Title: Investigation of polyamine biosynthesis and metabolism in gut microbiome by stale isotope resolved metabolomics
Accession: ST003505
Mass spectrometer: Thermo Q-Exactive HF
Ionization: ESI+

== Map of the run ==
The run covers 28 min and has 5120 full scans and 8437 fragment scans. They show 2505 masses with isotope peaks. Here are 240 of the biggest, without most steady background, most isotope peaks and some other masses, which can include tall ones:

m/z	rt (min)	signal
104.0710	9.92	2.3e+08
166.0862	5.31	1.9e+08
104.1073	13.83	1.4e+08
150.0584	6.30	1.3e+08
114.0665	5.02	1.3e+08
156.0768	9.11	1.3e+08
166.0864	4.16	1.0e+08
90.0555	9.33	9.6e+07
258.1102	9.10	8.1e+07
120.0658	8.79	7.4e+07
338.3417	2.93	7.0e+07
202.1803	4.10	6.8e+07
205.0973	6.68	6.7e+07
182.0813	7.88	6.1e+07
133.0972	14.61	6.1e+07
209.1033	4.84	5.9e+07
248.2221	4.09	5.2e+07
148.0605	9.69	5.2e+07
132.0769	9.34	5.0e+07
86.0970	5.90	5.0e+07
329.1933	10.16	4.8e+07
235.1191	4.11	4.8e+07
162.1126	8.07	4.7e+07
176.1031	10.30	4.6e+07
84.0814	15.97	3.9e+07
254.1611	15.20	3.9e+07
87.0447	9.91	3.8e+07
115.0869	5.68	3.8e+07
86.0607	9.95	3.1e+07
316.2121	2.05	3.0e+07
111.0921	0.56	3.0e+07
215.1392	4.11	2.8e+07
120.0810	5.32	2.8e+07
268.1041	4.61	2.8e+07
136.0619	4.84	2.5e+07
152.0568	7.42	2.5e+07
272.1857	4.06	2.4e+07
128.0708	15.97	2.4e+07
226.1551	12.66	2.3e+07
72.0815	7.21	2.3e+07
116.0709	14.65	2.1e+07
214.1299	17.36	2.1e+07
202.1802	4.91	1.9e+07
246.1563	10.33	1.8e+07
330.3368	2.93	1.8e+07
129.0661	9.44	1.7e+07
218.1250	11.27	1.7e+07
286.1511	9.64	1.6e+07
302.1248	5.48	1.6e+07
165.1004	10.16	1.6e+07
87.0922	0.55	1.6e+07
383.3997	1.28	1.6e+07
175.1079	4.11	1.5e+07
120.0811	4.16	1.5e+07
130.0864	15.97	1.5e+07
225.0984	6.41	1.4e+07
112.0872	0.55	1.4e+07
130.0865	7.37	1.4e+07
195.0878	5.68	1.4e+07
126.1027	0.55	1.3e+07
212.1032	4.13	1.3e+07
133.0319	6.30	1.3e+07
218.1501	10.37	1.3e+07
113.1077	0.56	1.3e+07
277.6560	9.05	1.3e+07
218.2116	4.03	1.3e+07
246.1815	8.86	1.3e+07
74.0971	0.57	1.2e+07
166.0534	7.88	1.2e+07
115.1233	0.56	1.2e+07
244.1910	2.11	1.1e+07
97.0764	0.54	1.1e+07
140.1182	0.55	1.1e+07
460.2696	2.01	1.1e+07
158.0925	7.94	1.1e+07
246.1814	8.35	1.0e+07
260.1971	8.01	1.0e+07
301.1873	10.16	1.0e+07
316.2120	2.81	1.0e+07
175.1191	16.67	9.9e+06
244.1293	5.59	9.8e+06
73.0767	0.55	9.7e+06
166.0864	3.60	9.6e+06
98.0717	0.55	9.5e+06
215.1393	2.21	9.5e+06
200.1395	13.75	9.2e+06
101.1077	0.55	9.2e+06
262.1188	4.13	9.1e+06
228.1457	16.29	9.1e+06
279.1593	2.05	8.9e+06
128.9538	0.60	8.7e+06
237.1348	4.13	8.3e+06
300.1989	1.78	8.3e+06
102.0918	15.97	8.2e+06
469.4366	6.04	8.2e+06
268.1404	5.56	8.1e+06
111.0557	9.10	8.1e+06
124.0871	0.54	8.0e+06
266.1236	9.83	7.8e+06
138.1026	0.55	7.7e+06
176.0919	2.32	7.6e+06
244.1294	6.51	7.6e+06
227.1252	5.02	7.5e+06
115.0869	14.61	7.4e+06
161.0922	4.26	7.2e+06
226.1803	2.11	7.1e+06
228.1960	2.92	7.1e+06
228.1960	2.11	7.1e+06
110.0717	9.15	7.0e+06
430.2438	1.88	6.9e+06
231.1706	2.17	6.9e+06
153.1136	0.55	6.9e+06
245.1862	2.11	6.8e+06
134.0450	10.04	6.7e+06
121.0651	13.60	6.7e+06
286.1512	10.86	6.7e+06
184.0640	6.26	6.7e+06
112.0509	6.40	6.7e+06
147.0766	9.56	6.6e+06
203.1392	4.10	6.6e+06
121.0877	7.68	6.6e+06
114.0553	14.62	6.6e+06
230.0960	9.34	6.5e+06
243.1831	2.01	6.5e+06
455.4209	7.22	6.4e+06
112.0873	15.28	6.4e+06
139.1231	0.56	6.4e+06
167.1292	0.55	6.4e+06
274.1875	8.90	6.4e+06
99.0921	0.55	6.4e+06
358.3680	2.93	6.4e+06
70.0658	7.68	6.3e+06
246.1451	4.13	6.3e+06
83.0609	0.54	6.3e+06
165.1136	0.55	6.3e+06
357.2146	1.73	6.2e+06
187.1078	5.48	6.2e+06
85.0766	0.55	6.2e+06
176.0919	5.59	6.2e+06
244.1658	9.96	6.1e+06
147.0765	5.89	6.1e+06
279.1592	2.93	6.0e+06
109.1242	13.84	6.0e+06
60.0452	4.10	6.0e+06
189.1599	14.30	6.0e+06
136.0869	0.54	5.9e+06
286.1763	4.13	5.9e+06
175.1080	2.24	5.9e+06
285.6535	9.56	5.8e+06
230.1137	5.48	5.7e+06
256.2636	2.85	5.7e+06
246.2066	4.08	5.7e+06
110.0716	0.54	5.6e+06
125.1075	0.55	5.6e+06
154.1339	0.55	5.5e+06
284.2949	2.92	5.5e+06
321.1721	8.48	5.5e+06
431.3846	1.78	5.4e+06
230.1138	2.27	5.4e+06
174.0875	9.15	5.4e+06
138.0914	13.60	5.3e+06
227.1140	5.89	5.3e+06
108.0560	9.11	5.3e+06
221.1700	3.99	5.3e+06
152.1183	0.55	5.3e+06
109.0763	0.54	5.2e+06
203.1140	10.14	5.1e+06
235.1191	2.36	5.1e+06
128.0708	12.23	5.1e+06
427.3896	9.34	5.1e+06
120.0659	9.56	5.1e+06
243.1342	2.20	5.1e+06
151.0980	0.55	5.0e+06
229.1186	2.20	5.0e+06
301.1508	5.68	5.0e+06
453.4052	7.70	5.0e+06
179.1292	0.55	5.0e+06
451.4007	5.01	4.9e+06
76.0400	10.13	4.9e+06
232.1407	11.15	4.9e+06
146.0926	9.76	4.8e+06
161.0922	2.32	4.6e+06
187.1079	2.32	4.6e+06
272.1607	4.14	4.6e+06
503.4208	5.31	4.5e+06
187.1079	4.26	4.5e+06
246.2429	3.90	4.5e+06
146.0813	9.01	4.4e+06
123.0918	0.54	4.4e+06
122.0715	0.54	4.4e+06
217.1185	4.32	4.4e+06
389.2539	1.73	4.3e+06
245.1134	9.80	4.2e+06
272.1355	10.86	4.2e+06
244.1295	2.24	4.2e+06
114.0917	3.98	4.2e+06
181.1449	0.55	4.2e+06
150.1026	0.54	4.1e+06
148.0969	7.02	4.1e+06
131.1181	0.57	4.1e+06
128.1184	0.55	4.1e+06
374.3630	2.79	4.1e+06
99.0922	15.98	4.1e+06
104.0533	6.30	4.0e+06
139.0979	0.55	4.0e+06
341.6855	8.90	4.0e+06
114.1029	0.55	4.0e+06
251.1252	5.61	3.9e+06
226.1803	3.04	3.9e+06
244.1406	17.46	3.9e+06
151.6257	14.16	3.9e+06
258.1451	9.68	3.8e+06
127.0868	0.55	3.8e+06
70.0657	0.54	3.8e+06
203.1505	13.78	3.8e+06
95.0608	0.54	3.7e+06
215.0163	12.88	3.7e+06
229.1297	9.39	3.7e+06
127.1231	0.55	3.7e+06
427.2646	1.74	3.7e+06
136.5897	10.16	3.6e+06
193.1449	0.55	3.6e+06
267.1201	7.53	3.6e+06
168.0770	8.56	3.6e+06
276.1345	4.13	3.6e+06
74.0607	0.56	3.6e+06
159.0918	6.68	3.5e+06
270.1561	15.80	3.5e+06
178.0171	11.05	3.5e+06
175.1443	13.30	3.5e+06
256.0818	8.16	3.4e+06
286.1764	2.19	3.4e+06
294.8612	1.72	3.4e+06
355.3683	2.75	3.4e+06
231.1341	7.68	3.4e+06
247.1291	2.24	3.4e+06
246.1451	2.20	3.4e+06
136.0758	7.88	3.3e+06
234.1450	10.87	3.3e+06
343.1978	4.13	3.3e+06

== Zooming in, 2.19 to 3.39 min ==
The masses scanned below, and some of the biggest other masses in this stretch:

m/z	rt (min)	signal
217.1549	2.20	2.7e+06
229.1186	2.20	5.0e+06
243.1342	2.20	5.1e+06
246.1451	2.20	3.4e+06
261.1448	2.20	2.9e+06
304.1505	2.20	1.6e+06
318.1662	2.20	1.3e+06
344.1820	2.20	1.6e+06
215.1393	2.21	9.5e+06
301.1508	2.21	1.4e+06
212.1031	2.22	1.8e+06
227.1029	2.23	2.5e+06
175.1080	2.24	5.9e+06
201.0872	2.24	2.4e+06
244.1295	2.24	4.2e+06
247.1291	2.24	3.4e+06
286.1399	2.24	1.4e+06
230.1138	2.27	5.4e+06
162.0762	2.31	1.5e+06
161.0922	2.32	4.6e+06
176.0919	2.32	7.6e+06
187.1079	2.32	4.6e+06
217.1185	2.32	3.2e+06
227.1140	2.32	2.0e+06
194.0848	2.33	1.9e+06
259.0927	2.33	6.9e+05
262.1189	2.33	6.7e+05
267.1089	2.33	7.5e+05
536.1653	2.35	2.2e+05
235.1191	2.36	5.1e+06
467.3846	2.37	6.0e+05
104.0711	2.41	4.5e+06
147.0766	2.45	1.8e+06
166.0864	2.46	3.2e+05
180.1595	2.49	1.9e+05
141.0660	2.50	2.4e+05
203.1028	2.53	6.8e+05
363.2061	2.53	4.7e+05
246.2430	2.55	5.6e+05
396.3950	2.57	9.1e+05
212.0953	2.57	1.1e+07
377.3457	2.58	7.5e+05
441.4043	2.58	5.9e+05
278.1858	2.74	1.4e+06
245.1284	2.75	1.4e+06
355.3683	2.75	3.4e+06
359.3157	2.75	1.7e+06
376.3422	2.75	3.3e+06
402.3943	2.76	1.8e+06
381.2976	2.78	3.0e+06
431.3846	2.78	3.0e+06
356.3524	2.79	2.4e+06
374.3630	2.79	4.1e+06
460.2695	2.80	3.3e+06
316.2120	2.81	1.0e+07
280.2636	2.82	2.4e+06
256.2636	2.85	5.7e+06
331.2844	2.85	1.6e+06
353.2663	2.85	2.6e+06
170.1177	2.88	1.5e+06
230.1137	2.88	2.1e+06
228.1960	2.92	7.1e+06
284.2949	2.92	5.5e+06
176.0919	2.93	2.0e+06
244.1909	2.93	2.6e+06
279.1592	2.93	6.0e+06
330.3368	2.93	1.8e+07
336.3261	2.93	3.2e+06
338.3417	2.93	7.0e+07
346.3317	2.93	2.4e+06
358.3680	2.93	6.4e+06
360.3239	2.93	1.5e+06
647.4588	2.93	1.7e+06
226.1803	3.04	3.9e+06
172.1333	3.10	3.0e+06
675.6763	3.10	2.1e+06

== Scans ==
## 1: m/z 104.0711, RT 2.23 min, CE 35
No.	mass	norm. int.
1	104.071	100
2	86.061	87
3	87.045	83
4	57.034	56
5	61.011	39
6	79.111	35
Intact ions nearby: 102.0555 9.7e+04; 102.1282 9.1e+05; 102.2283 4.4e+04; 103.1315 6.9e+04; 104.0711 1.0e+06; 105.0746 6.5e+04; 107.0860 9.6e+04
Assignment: Ion C4H10NO2+, likely [M+H]+ of C4H9NO2; structure open. Estimated probability 0.83.
Chance of each structure for C4H9NO2 [M+H]+: 3-aminoisobutanoic acid, CC(CN)C(=O)O: 0.37; HBA, CC(O)CC(N)=O: 0.06; not listed: 0.57
Annotated peaks: 57.034: C3H5O+ (CH5NO lost); 86.061: C4H8NO+ (H2O lost); 87.045: C4H7O2+ (NH3 lost); 104.071: C4H10NO2+ precursor

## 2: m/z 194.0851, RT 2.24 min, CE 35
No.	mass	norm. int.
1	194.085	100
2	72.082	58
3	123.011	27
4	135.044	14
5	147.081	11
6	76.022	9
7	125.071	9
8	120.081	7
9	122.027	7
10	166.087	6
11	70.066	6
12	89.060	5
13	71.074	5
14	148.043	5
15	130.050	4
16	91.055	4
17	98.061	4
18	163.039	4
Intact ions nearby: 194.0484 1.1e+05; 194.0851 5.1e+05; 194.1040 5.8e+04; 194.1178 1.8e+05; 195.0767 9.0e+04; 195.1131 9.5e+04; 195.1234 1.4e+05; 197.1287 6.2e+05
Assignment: Tentative composition C7H16NO3S+. Estimated probability 0.77.
Chance of each structure: 3-[2-hydroxypropyl(methyl)amino]propane-1-sulfonic acid, CC(O)CN(C)CCCS(=O)(=O)O as [M+H-H2O]+: 0.15; C=C[N+](C)(C)CCCS(=O)(=O)O as [M]+ (in silico): 0.12; C[N+](C)(CCO)CCCS(=O)(=O)[O-] as [M+H-H2O]+: 0.05; not listed: 0.68
Annotated peaks: 70.066: C4H8N+ (C3H8O3S lost); 72.082: C4H10N+ (C3H6O3S lost); 76.022: C2H6NS+ (C5H10O3 lost); 89.060: C4H9O2+ (C3H7NOS lost); 91.055: C7H7+; 98.061: C5H8NO+; 122.027: C3H8NO2S+ (C4H8O lost); 123.011: C3H7O3S+ (C4H9N lost); 130.050: C5H8NO3+; 148.043: C5H10NO2S+ (C2H6O lost); 194.085: C7H16NO3S+ precursor

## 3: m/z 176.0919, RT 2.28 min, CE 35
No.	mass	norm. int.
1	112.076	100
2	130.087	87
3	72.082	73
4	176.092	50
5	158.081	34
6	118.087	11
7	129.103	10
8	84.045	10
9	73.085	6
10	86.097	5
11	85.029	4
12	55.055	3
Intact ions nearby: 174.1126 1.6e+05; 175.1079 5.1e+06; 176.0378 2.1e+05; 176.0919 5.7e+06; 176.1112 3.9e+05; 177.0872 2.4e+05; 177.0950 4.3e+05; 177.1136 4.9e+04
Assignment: Ion formula C7H14NO4+; adduct and structure open. Estimated probability 1.00. Class: Carboxylic acids and derivatives.
Annotated peaks: 72.082: C4H10N+ (C3H4O4 lost); 84.045: C4H6NO+ (C3H8O3 lost); 85.029: C4H5O2+ (C3H9NO2 lost); 86.097: C5H12N+ (C2H2O4 lost); 112.076: C6H10NO+ (CH2O2 + H2O lost); 118.087: C5H12NO2+ (C2H2O2 lost); 130.087: C6H12NO2+ (CH2O2 lost); 158.081: C7H12NO3+ (H2O lost); 176.092: C7H14NO4+ precursor

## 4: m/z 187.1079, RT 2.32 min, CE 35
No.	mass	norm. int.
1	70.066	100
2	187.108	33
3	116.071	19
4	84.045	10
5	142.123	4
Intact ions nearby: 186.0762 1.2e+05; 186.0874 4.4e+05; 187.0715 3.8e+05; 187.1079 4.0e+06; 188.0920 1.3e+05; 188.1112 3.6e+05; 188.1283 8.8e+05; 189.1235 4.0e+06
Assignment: Ion formula C8H15N2O3+; adduct and structure open. Estimated probability 1.00. Class: Carboxylic acids and derivatives.
Annotated peaks: 70.066: C4H8N+ (C4H7NO3 lost); 84.045: C4H6NO+ (C4H9NO2 lost); 116.071: C5H10NO2+ (C3H5NO lost); 187.108: C8H15N2O3+ precursor

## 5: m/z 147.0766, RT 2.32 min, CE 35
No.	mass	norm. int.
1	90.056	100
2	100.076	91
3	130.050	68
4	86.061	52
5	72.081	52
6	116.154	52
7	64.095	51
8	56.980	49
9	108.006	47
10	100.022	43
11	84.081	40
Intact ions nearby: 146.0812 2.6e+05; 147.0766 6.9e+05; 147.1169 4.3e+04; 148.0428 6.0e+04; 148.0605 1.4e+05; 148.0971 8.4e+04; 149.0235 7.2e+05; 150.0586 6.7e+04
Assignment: Ion C5H11N2O3+, likely [M+H]+ of C5H10N2O3; structure open.

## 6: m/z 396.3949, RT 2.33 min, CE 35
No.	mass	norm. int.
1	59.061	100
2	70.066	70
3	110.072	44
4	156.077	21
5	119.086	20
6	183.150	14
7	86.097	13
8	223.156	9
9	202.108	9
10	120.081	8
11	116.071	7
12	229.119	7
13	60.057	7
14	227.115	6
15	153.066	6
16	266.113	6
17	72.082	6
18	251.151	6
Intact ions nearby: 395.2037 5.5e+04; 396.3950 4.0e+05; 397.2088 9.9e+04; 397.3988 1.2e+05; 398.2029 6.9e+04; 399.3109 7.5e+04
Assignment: Fragments with one fitting formula: 156.077 C6H10N3O2+, 153.066 C7H9N2O2+, 120.081 C8H10N+, 119.086 C9H11+, 116.071 C5H10NO2+, 110.072 C5H8N3+, 86.097 C5H12N+, 70.066 C4H8N+. No confident formula. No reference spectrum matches.

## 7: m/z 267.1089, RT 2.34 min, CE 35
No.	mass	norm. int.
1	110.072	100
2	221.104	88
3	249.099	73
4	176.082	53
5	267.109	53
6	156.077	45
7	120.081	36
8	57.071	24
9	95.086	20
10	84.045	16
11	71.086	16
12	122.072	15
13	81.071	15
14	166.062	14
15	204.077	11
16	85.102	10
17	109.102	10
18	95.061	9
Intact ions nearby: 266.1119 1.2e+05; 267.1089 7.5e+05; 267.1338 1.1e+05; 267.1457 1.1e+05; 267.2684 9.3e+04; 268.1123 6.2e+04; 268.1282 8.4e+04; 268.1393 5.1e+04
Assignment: Ion C11H15N4O4+, likely [M+H]+ of C11H14N4O4; structure open. Estimated probability 0.87. Class: Carboxylic acids and derivatives.
Chance of each structure for C11H14N4O4 [M+H]+: O=C1CCC(C(=O)NC(Cc2cnc[nH]2)C(=O)O)N1: 0.43; not listed: 0.57
Annotated peaks: 57.071: C4H9+; 71.086: C5H11+ (C6H4N4O4 lost); 81.071: C6H9+ (C5H6N4O4 lost); 84.045: C4H6NO+ (C7H9N3O3 lost); 95.061: C5H7N2+ (C6H8N2O4 lost); 95.086: C7H11+ (C4H4N4O4 lost); 109.102: C8H13+ (C3H2N4O4 lost); 110.072: C5H8N3+ (C6H7NO4 lost); 120.081: C8H10N+ (C3H5N3O4 lost); 122.072: C6H8N3+ (C5H7NO4 lost); 156.077: C6H10N3O2+ (C5H5NO2 lost); 166.062: C7H8N3O2+ (C4H7NO2 lost); 176.082: C9H10N3O+ (C2H5NO3 lost); 204.077: C10H10N3O2+ (CH5NO2 lost); 221.104: C10H13N4O2+ (CH2O2 lost); 249.099: C11H13N4O3+ (H2O lost); 267.109: C11H15N4O4+ precursor

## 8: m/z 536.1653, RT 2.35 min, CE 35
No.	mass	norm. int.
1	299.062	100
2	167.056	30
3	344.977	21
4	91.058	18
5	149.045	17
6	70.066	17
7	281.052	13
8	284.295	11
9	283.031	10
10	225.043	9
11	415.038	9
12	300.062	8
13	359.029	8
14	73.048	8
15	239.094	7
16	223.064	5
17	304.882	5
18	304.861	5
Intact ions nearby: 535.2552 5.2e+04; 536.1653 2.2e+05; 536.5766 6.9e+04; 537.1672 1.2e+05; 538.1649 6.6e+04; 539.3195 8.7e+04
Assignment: Fragments with one fitting formula: 149.045 C5H9O5+, 70.066 C4H8N+. No confident formula. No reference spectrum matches.

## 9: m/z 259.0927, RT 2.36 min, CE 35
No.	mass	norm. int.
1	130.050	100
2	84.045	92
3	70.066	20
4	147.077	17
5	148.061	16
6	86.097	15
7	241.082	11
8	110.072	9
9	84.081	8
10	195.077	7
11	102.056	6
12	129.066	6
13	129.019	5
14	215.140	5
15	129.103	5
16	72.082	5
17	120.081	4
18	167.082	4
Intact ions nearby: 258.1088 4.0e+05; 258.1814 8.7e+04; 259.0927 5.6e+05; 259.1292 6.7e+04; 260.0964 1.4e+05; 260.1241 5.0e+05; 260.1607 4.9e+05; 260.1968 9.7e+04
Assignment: Ion formula C10H15N2O6+; adduct and structure open. Estimated probability 1.00. Class: Carboxylic acids and derivatives.
Annotated peaks: 70.066: C4H8N+ (C6H7NO6 lost); 72.082: C4H10N+ (C6H5NO6 lost); 84.045: C4H6NO+ (C6H9NO5 lost); 84.081: C5H10N+ (C5H5NO6 lost); 86.097: C5H12N+ (C5H3NO6 lost); 102.056: C4H8NO2+ (C6H7NO4 lost); 120.081: C8H10N+ (C2H5NO6 lost); 129.019: C5H5O4+ (C5H10N2O2 lost); 129.066: C5H9N2O2+ (C5H6O4 lost); 129.103: C6H13N2O+ (C4H2O5 lost); 130.050: C5H8NO3+ (C5H7NO3 lost); 147.077: C5H11N2O3+ (C5H4O3 lost); 148.061: C5H10NO4+ (C5H5NO2 lost); 167.082: C8H11N2O2+ (C2H4O4 lost); 195.077: C9H11N2O3+ (CH2O2 + H2O lost); 241.082: C10H13N2O5+ (H2O lost)

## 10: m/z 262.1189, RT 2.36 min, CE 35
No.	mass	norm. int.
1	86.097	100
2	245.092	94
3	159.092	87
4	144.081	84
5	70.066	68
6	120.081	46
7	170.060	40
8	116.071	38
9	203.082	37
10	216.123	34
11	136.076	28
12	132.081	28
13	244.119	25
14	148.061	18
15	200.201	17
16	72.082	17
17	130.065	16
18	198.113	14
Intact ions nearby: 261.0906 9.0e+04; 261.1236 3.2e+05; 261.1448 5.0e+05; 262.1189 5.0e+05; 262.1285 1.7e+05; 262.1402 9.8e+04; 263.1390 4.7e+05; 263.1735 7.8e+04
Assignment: Likely Trp-gly, NC(Cc1c[nH]c2ccccc12)C(=O)NCC(=O)O or a close isomer (C13H15N3O3, [M+H]+). Estimated probability 0.88. Class: Carboxylic acids and derivatives.
Chance of each structure for C13H15N3O3 [M+H]+: Trp-gly, NC(Cc1c[nH]c2ccccc12)C(=O)NCC(=O)O: 0.37; not listed: 0.63
Annotated peaks: 70.066: C4H8N+ (C9H8N2O3 lost); 72.082: C4H10N+ (C9H6N2O3 lost); 86.097: C5H12N+ (C8H4N2O3 lost); 116.071: C5H10NO2+ (C8H6N2O lost); 120.081: C8H10N+ (C5H6N2O3 lost); 130.065: C9H8N+ (C4H8N2O3 lost); 132.081: C9H10N+ (C4H6N2O3 lost); 136.076: C8H10NO+ (C5H6N2O2 lost); 144.081: C10H10N+ (C3H6N2O3 lost); 159.092: C10H11N2+ (C3H5NO3 lost); 170.060: C11H8NO+ (C2H8N2O2 lost); 203.082: C11H11N2O2+ (C2H5NO lost); 245.092: C13H13N2O3+ (NH3 lost)

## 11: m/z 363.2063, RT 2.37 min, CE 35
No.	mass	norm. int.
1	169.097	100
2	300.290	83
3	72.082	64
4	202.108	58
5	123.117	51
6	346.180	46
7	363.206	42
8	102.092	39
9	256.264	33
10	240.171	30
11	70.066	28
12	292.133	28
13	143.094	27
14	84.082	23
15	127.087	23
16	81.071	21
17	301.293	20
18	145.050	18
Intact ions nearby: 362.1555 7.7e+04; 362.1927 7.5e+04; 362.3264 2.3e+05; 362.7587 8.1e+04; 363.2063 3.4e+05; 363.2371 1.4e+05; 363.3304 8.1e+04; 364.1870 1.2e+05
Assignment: Neutral losses: NH3 to 346.180. Fragments with one fitting formula: 169.097 C8H13N2O2+, 127.087 C6H11N2O+, 123.117 C9H15+, 102.092 C5H12NO+, 84.082 C5H10N+, 81.071 C6H9+, 72.082 C4H10N+, 70.066 C4H8N+. No confident formula. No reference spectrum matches. The spectrum may be mixed.

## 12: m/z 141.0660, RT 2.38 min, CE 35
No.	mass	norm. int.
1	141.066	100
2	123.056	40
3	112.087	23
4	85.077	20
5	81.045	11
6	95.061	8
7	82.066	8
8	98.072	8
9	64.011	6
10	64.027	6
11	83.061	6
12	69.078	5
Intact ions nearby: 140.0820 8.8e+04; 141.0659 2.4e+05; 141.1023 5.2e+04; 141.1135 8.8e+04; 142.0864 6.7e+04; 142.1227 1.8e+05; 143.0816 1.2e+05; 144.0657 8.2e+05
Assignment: Ion C6H9N2O2+, likely [M+H]+ of C6H8N2O2; structure open. Estimated probability 0.93.
Annotated peaks: 81.045: C4H5N2+ (C2H4O2 lost); 82.066: C5H8N+ (CHNO2 lost); 83.061: C4H7N2+ (C2H2O2 lost); 85.077: C4H9N2+ (C2O2 lost); 95.061: C5H7N2+ (CH2O2 lost); 123.056: C6H7N2O+ (H2O lost); 141.066: C6H9N2O2+ precursor

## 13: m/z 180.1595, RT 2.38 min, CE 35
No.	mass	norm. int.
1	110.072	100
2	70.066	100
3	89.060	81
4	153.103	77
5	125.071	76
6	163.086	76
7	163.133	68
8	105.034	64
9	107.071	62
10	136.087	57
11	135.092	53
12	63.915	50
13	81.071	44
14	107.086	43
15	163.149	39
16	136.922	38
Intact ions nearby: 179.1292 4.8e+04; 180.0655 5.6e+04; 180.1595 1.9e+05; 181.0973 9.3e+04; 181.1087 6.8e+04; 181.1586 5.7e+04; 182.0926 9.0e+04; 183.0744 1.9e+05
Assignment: Tentative composition C8H22NO3+.

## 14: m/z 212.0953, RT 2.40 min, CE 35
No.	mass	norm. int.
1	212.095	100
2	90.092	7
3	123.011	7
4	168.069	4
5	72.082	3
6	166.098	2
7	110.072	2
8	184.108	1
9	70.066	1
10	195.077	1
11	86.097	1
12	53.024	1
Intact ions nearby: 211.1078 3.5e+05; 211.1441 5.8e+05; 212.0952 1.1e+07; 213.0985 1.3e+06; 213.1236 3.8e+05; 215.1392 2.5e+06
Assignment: Ion formula C7H18NO4S+; adduct and structure open. Estimated probability 1.00. Class: Organic sulfonic acids and derivatives.
Annotated peaks: 70.066: C4H8N+; 72.082: C4H10N+ (C3H8O4S lost); 86.097: C5H12N+ (C2H6O4S lost); 90.092: C4H12NO+ (C3H6O3S lost); 123.011: C3H7O3S+ (C4H11NO lost); 168.069: C5H14NO3S+ (C2H4O lost); 212.095: C7H18NO4S+ precursor

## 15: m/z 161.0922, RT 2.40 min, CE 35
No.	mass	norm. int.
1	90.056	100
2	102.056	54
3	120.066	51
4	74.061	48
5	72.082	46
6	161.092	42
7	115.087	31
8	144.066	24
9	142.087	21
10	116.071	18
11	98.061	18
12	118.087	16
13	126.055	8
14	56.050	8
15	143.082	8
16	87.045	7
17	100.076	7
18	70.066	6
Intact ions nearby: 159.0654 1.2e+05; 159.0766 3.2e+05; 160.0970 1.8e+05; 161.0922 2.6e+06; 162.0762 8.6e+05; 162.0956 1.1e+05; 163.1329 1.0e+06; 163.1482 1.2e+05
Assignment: Ion formula C6H13N2O3+; adduct and structure open. Estimated probability 1.00.
Annotated peaks: 56.050: C3H6N+ (C3H7NO3 lost); 70.066: C4H8N+ (C2H5NO3 lost); 72.082: C4H10N+ (C2H3NO3 lost); 74.061: C3H8NO+ (C3H5NO2 lost); 87.045: C4H7O2+ (C2H6N2O lost); 90.056: C3H8NO2+ (C3H5NO lost); 98.061: C5H8NO+ (CH5NO2 lost); 100.076: C5H10NO+ (CH3NO2 lost); 102.056: C4H8NO2+ (C2H5NO lost); 115.087: C5H11N2O+ (CH2O2 lost); 116.071: C5H10NO2+ (CH3NO lost); 118.087: C5H12NO2+ (HNCO lost); 120.066: C4H10NO3+ (C2H3N lost); 126.055: C6H8NO2+ (H2O + NH3 lost); 143.082: C6H11N2O2+ (H2O lost); 144.066: C6H10NO3+ (NH3 lost); 161.092: C6H13N2O3+ precursor

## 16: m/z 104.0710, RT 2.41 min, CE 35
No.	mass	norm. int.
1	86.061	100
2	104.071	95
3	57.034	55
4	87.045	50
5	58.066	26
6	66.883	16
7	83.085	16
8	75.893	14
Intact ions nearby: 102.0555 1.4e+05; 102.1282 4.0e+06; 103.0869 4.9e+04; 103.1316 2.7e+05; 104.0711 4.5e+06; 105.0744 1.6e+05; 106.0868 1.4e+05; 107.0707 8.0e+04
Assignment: Tentatively 3-aminoisobutanoic acid, CC(CN)C(=O)O or a related isomer (C4H9NO2, [M+H]+). Estimated probability 0.67.
Chance of each structure for C4H9NO2 [M+H]+: 3-aminoisobutanoic acid, CC(CN)C(=O)O: 0.38; not listed: 0.62
Annotated peaks: 57.034: C3H5O+ (CH5NO lost); 58.066: C3H8N+ (CH2O2 lost); 86.061: C4H8NO+ (H2O lost); 87.045: C4H7O2+ (NH3 lost); 104.071: C4H10NO2+ precursor

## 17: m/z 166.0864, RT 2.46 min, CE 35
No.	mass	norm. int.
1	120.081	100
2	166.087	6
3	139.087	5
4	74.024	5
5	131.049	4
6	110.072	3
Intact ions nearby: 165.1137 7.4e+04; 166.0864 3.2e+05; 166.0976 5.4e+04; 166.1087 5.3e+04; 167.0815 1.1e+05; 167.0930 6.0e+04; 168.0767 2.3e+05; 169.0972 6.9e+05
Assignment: Likely Phenylalanine, NC(Cc1ccccc1)C(=O)O (C9H11NO2, [M+H]+). Estimated probability 0.86. Class: Carboxylic acids and derivatives. This scan alone may not settle the call.
Chance of each structure for C9H11NO2 [M+H]+: Phenylalanine, NC(Cc1ccccc1)C(=O)O: 0.86; not listed: 0.14
Annotated peaks: 74.024: C2H4NO2+ (C7H8 lost); 120.081: C8H10N+ phenylalanine immonium; 166.087: C9H12NO2+ precursor

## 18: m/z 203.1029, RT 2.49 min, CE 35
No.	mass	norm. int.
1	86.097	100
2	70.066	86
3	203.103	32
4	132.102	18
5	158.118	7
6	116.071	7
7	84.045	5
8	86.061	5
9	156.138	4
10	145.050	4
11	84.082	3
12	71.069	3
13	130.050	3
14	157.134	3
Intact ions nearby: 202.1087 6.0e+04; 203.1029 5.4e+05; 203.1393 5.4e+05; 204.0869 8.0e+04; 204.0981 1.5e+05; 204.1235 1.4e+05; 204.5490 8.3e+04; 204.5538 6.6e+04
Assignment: Ion C8H15N2O4+, likely [M+H]+ of C8H14N2O4; structure open. Estimated probability 0.94. Class: Carboxylic acids and derivatives.
Annotated peaks: 70.066: C4H8N+ (C4H7NO4 lost); 84.045: C4H6NO+ (C4H9NO3 lost); 86.061: C4H8NO+ (C4H7NO3 lost); 86.097: C5H12N+ (C3H3NO4 lost); 116.071: C5H10NO2+ (C3H5NO2 lost); 132.102: C6H14NO2+ (C2HNO2 lost); 203.103: C8H15N2O4+ precursor

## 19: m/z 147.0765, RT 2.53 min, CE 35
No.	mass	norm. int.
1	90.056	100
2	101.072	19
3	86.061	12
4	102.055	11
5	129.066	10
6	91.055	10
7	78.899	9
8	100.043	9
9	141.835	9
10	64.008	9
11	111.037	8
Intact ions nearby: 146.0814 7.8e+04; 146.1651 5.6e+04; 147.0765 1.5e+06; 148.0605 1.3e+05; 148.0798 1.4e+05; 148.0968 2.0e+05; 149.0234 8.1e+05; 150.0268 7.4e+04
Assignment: Ion C5H11N2O3+, likely [M+H]+ of C5H10N2O3; structure open. Estimated probability 0.96. Class: Carboxylic acids and derivatives.
Chance of each structure for C5H10N2O3 [M+H]+: Glycyl-Alanine, CC(NC(=O)CN)C(=O)O: 0.46; glycylsarcosine, CN(CC(=O)O)C(=O)CN: 0.33; not listed: 0.21
Annotated peaks: 86.061: C4H8NO+ (CH3NO2 lost); 90.056: C3H8NO2+ (C2H3NO lost); 101.072: C4H9N2O+ (CH2O2 lost); 102.055: C4H8NO2+ (CH3NO lost); 129.066: C5H9N2O2+ (H2O lost)

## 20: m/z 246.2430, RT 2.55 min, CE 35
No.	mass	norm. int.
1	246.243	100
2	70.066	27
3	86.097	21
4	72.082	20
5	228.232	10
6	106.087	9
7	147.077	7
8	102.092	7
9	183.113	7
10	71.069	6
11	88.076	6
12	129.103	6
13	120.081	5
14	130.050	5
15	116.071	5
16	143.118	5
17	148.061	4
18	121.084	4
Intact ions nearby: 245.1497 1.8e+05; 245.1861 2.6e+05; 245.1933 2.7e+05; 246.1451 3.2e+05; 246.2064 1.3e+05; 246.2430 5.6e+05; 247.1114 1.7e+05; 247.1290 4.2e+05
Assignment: Ion formula C14H32NO2+; adduct and structure open. Estimated probability 0.98.
Annotated peaks: 70.066: C4H8N+; 72.082: C4H10N+ (C10H22O2 lost); 86.097: C5H12N+ (C9H20O2 lost); 88.076: C4H10NO+ (C10H22O lost); 102.092: C5H12NO+ (C9H20O lost); 106.087: C4H12NO2+ (C10H20 lost); 228.232: C14H30NO+ (H2O lost); 246.243: C14H32NO2+ precursor

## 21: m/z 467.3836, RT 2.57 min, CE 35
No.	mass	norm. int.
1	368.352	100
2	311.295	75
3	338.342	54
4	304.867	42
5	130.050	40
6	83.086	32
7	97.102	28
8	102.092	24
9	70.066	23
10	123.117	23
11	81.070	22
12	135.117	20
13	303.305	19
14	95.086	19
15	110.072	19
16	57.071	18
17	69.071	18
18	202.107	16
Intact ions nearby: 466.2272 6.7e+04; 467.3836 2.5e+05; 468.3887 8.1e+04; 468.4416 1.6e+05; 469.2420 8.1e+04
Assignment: Tentative composition C27H51N2O4+. Estimated probability 0.76.
Annotated peaks: 57.071: C4H9+; 69.071: C5H9+; 70.066: C4H8N+; 81.070: C6H9+; 83.086: C6H11+; 95.086: C7H11+; 97.102: C7H13+; 102.092: C5H12NO+; 123.117: C9H15+; 130.050: C5H8NO3+; 135.117: C10H15+; 303.305: C22H39+ (C5H12N2O4 lost); 311.295: C20H39O2+ (C7H12N2O2 lost); 338.342: C22H44NO+ (C5H7NO3 lost)

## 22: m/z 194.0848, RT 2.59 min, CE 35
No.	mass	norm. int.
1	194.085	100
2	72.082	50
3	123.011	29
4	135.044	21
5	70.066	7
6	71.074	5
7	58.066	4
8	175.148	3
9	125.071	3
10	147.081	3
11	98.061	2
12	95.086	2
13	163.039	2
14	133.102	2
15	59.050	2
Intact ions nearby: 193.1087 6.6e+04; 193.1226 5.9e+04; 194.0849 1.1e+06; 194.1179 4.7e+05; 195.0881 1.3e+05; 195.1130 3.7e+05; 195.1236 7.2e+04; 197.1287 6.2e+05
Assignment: Tentative composition C7H16NO3S+. Estimated probability 0.77.
Annotated peaks: 58.066: C3H8N+ (C4H8O3S lost); 70.066: C4H8N+ (C3H8O3S lost); 72.082: C4H10N+ (C3H6O3S lost); 95.086: C7H11+; 98.061: C5H8NO+; 123.011: C3H7O3S+ (C4H9N lost); 194.085: C7H16NO3S+ precursor

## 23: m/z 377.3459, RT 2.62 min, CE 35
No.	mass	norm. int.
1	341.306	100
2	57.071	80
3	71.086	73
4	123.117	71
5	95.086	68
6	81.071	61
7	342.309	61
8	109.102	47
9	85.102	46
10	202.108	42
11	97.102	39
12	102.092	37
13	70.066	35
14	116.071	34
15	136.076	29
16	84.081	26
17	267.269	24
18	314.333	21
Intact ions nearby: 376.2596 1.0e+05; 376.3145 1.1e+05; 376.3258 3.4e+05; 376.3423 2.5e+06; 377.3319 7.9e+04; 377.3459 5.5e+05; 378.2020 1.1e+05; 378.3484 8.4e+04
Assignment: Ion formula C21H46NO4+; adduct and structure open. What was isolated is the M+1 isotope of that ion. Estimated probability 0.95.

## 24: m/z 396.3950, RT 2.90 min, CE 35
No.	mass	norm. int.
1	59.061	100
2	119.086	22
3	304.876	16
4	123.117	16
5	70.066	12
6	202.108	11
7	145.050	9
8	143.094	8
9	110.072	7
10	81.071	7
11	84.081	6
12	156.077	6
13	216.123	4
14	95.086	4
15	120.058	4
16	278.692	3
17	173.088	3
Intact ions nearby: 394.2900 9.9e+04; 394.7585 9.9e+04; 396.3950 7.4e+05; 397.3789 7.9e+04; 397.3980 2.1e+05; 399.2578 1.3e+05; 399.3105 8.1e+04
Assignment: Tentative composition C24H50N3O+. Another ion of the same compound would help confirm this. Estimated probability 0.81.
Annotated peaks: 59.061: C2H7N2+; 70.066: C4H8N+; 81.071: C6H9+; 84.081: C5H10N+; 110.072: C5H8N3+; 119.086: C9H11+; 123.117: C9H15+

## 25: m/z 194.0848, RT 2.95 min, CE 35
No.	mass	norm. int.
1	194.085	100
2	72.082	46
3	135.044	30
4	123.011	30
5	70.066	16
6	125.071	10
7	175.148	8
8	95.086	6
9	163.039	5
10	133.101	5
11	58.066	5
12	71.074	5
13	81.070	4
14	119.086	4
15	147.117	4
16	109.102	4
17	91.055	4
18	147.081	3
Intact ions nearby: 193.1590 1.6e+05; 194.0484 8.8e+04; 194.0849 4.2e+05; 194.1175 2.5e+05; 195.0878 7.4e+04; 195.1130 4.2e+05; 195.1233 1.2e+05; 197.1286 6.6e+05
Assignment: Tentative composition C7H16NO3S+. Another ion of the same compound would help confirm this. Estimated probability 0.77.
Annotated peaks: 58.066: C3H8N+ (C4H8O3S lost); 70.066: C4H8N+ (C3H8O3S lost); 72.082: C4H10N+ (C3H6O3S lost); 81.070: C6H9+; 91.055: C7H7+; 95.086: C7H11+; 123.011: C3H7O3S+ (C4H9N lost); 194.085: C7H16NO3S+ precursor

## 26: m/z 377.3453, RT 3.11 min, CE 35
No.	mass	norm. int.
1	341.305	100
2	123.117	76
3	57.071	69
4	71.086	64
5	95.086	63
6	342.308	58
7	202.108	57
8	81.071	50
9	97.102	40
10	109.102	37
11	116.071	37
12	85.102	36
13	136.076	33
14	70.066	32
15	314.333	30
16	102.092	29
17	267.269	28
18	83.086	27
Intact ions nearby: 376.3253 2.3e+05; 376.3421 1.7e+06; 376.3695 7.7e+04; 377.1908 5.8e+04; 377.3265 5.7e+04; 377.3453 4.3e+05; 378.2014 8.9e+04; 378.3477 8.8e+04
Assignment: Neutral losses: H2O + NH3 to 342.308. Fragments with one fitting formula: 136.076 C8H10NO+, 123.117 C9H15+, 116.071 C5H10NO2+, 109.102 C8H13+, 102.092 C5H12NO+, 97.102 C7H13+, 95.086 C7H11+, 85.102 C6H13+, 83.086 C6H11+, 81.071 C6H9+, 71.086 C5H11+, 70.066 C4H8N+. No confident formula. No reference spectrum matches.

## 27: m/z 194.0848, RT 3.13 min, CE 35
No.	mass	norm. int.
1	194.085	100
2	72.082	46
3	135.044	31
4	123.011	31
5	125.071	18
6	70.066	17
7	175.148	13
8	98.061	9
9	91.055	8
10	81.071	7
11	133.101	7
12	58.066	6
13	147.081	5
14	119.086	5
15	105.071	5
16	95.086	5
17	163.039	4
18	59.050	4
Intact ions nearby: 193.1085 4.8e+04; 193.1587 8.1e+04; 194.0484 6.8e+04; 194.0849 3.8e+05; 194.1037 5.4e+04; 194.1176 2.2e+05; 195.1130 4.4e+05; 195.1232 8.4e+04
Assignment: Tentative composition C7H16NO3S+. This spectrum alone may not be enough to confirm it. Estimated probability 0.79.
Chance of each structure: C=C[N+](C)(C)CCCS(=O)(=O)O as [M]+ (in silico): 0.11; 3-[2-hydroxypropyl(methyl)amino]propane-1-sulfonic acid, CC(O)CN(C)CCCS(=O)(=O)O as [M+H-H2O]+: 0.06; C[N+](C)(CCO)CCCS(=O)(=O)[O-] as [M+H-H2O]+: 0.04; not listed: 0.79
Annotated peaks: 58.066: C3H8N+ (C4H8O3S lost); 59.050: C3H7O+ (C4H9NO2S lost); 70.066: C4H8N+ (C3H8O3S lost); 72.082: C4H10N+ (C3H6O3S lost); 81.071: C6H9+; 91.055: C7H7+; 95.086: C7H11+; 98.061: C5H8NO+; 123.011: C3H7O3S+ (C4H9N lost); 194.085: C7H16NO3S+ precursor

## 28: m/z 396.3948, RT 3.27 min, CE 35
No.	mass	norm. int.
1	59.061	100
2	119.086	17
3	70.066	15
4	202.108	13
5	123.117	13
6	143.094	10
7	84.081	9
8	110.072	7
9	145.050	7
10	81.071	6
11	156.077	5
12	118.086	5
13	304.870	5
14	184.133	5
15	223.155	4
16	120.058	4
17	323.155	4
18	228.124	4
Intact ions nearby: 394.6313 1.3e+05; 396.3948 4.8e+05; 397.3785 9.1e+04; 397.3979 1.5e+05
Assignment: Tentative composition C24H50N3O+. Another ion of the same compound would help confirm this. Estimated probability 0.86.
Annotated peaks: 59.061: C2H7N2+; 70.066: C4H8N+; 81.071: C6H9+; 84.081: C5H10N+; 110.072: C5H8N3+; 119.086: C9H11+; 123.117: C9H15+

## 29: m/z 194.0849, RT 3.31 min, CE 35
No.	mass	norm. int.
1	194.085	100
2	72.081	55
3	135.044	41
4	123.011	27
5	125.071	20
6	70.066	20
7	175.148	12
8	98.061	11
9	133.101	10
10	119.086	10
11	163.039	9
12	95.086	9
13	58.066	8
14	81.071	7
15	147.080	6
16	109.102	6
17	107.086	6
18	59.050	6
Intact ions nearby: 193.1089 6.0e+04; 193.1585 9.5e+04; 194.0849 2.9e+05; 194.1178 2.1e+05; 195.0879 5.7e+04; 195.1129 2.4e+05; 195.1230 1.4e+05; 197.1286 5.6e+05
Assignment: Tentative composition C7H16NO3S+. This spectrum alone may not be enough to confirm it. Estimated probability 0.73.
Chance of each structure: C=C[N+](C)(C)CCCS(=O)(=O)O as [M]+ (in silico): 0.10; 3-[2-hydroxypropyl(methyl)amino]propane-1-sulfonic acid, CC(O)CN(C)CCCS(=O)(=O)O as [M+H-H2O]+: 0.05; C[N+](C)(CCO)CCCS(=O)(=O)[O-] as [M+H-H2O]+: 0.04; not listed: 0.81
Annotated peaks: 58.066: C3H8N+ (C4H8O3S lost); 59.050: C3H7O+ (C4H9NO2S lost); 70.066: C4H8N+ (C3H8O3S lost); 72.081: C4H10N+ (C3H6O3S lost); 81.071: C6H9+; 95.086: C7H11+; 98.061: C5H8NO+; 123.011: C3H7O3S+ (C4H9N lost); 194.085: C7H16NO3S+ precursor

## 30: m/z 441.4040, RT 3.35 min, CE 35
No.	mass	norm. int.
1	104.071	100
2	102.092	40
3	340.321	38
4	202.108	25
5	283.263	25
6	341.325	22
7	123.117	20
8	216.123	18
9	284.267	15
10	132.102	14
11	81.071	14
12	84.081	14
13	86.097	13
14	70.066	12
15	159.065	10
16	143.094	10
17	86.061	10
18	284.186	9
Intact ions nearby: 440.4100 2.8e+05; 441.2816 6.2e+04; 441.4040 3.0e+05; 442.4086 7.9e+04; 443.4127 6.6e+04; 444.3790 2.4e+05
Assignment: Fragments with one fitting formula: 132.102 C6H14NO2+, 123.117 C9H15+, 104.071 C4H10NO2+, 102.092 C5H12NO+, 86.097 C5H12N+, 86.061 C4H8NO+, 84.081 C5H10N+, 81.071 C6H9+, 70.066 C4H8N+. Tentative formulas, best first: C26H53N2O3+ 0.26. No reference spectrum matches.

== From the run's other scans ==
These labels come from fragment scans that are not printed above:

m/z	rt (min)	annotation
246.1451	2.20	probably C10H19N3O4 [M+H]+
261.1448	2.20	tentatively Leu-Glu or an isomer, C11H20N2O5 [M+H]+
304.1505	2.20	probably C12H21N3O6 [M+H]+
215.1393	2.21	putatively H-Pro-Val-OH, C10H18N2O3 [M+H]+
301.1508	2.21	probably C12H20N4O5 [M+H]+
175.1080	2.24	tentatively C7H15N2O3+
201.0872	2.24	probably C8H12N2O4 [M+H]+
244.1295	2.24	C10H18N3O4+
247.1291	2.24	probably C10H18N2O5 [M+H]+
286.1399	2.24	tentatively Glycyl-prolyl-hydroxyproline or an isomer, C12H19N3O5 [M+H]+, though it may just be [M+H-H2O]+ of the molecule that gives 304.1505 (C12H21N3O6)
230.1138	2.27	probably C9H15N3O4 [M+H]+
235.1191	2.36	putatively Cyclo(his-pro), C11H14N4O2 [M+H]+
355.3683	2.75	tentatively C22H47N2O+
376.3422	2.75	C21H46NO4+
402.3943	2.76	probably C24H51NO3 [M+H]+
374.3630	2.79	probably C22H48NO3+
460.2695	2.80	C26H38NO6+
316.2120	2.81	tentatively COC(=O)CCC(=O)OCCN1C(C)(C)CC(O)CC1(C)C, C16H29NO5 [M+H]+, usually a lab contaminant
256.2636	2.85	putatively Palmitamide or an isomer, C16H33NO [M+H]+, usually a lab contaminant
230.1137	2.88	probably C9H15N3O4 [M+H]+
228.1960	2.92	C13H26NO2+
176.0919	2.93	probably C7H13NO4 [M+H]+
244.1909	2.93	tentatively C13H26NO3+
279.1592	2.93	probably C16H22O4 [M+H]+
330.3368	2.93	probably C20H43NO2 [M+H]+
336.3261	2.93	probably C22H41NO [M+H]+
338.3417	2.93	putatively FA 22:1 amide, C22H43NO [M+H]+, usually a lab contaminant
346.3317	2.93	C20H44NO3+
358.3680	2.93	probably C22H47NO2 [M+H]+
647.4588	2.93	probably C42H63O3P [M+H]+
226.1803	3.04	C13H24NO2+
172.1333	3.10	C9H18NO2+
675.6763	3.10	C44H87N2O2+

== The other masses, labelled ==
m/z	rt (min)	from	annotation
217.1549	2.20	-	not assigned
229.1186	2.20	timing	probably [M+H-H2O]+ of the molecule that gives 247.1291 (C10H18N2O5)
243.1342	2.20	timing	probably [M+H-H2O]+ of the molecule that gives 261.1448 (tentatively Leu-Glu or an isomer)
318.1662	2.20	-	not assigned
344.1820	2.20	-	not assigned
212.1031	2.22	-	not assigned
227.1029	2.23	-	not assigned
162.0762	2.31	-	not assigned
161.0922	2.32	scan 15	C6H13N2O3+
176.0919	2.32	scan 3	C7H14NO4+
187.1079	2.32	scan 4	C8H15N2O3+
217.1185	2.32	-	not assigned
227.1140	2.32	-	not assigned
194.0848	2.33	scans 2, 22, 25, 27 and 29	tentatively C7H16NO3S+
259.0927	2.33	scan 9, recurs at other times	C10H15N2O6+ (perhaps background, or a peak's tail)
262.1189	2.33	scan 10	likely Trp-gly or an isomer, C13H15N3O3 [M+H]+
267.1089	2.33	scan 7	probably C11H14N4O4 [M+H]+
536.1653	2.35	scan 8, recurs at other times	not assigned (perhaps background, or a peak's tail)
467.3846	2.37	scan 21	tentatively C27H51N2O4+
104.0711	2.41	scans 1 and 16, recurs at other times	tentatively 3-aminoisobutanoic acid or an isomer, C4H9NO2 [M+H]+ (perhaps background, or a peak's tail)
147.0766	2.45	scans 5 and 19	probably C5H10N2O3 [M+H]+
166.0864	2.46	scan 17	likely Phenylalanine, C9H11NO2 [M+H]+
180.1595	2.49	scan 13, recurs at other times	tentatively C8H22NO3+ (perhaps background, or a peak's tail)
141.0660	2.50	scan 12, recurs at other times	probably C6H8N2O2 [M+H]+ (perhaps background, or a peak's tail)
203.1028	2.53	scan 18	probably C8H14N2O4 [M+H]+
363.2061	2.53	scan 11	not assigned
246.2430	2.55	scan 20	C14H32NO2+
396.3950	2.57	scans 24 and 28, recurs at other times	tentatively C24H50N3O+ (perhaps background, or a peak's tail)
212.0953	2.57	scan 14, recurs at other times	C7H18NO4S+ (perhaps background, or a peak's tail)
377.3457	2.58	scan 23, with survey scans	probably an isotope peak of 376.3422
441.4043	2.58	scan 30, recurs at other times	not assigned (perhaps background, or a peak's tail)
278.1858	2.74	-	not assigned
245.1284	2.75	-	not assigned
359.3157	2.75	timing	probably [M+H]+ of the molecule that gives 376.3422 (C21H42O4)
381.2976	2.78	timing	probably [M+Na]+ of the molecule that gives 376.3422 (C21H42O4)
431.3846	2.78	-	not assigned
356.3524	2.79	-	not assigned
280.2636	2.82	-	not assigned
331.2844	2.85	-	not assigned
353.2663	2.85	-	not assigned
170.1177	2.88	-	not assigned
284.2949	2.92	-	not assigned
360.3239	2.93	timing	probably [M+Na]+ of the molecule that gives 338.3417 (putatively FA 22:1 amide), usually a lab contaminant

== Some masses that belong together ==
- At 2.20 min, 2 masses probably come from one molecule, tentatively Leu-Glu or an isomer (C11H20N2O5): 261.1448 [M+H]+ and 243.1342 [M+H-H2O]+.
- At 2.24 min, 2 masses probably come from one molecule, C10H18N2O5: 247.1291 [M+H]+ and 229.1186 [M+H-H2O]+.
- At 2.75 min, 3 masses probably come from one molecule, C21H42O4: 376.3422 [M+NH4]+, 359.3157 [M+H]+ and 381.2976 [M+Na]+.
- At 2.93 min, 2 masses probably come from one molecule, putatively FA 22:1 amide (C22H43NO), usually a lab contaminant: 338.3417 [M+H]+ and 360.3239 [M+Na]+.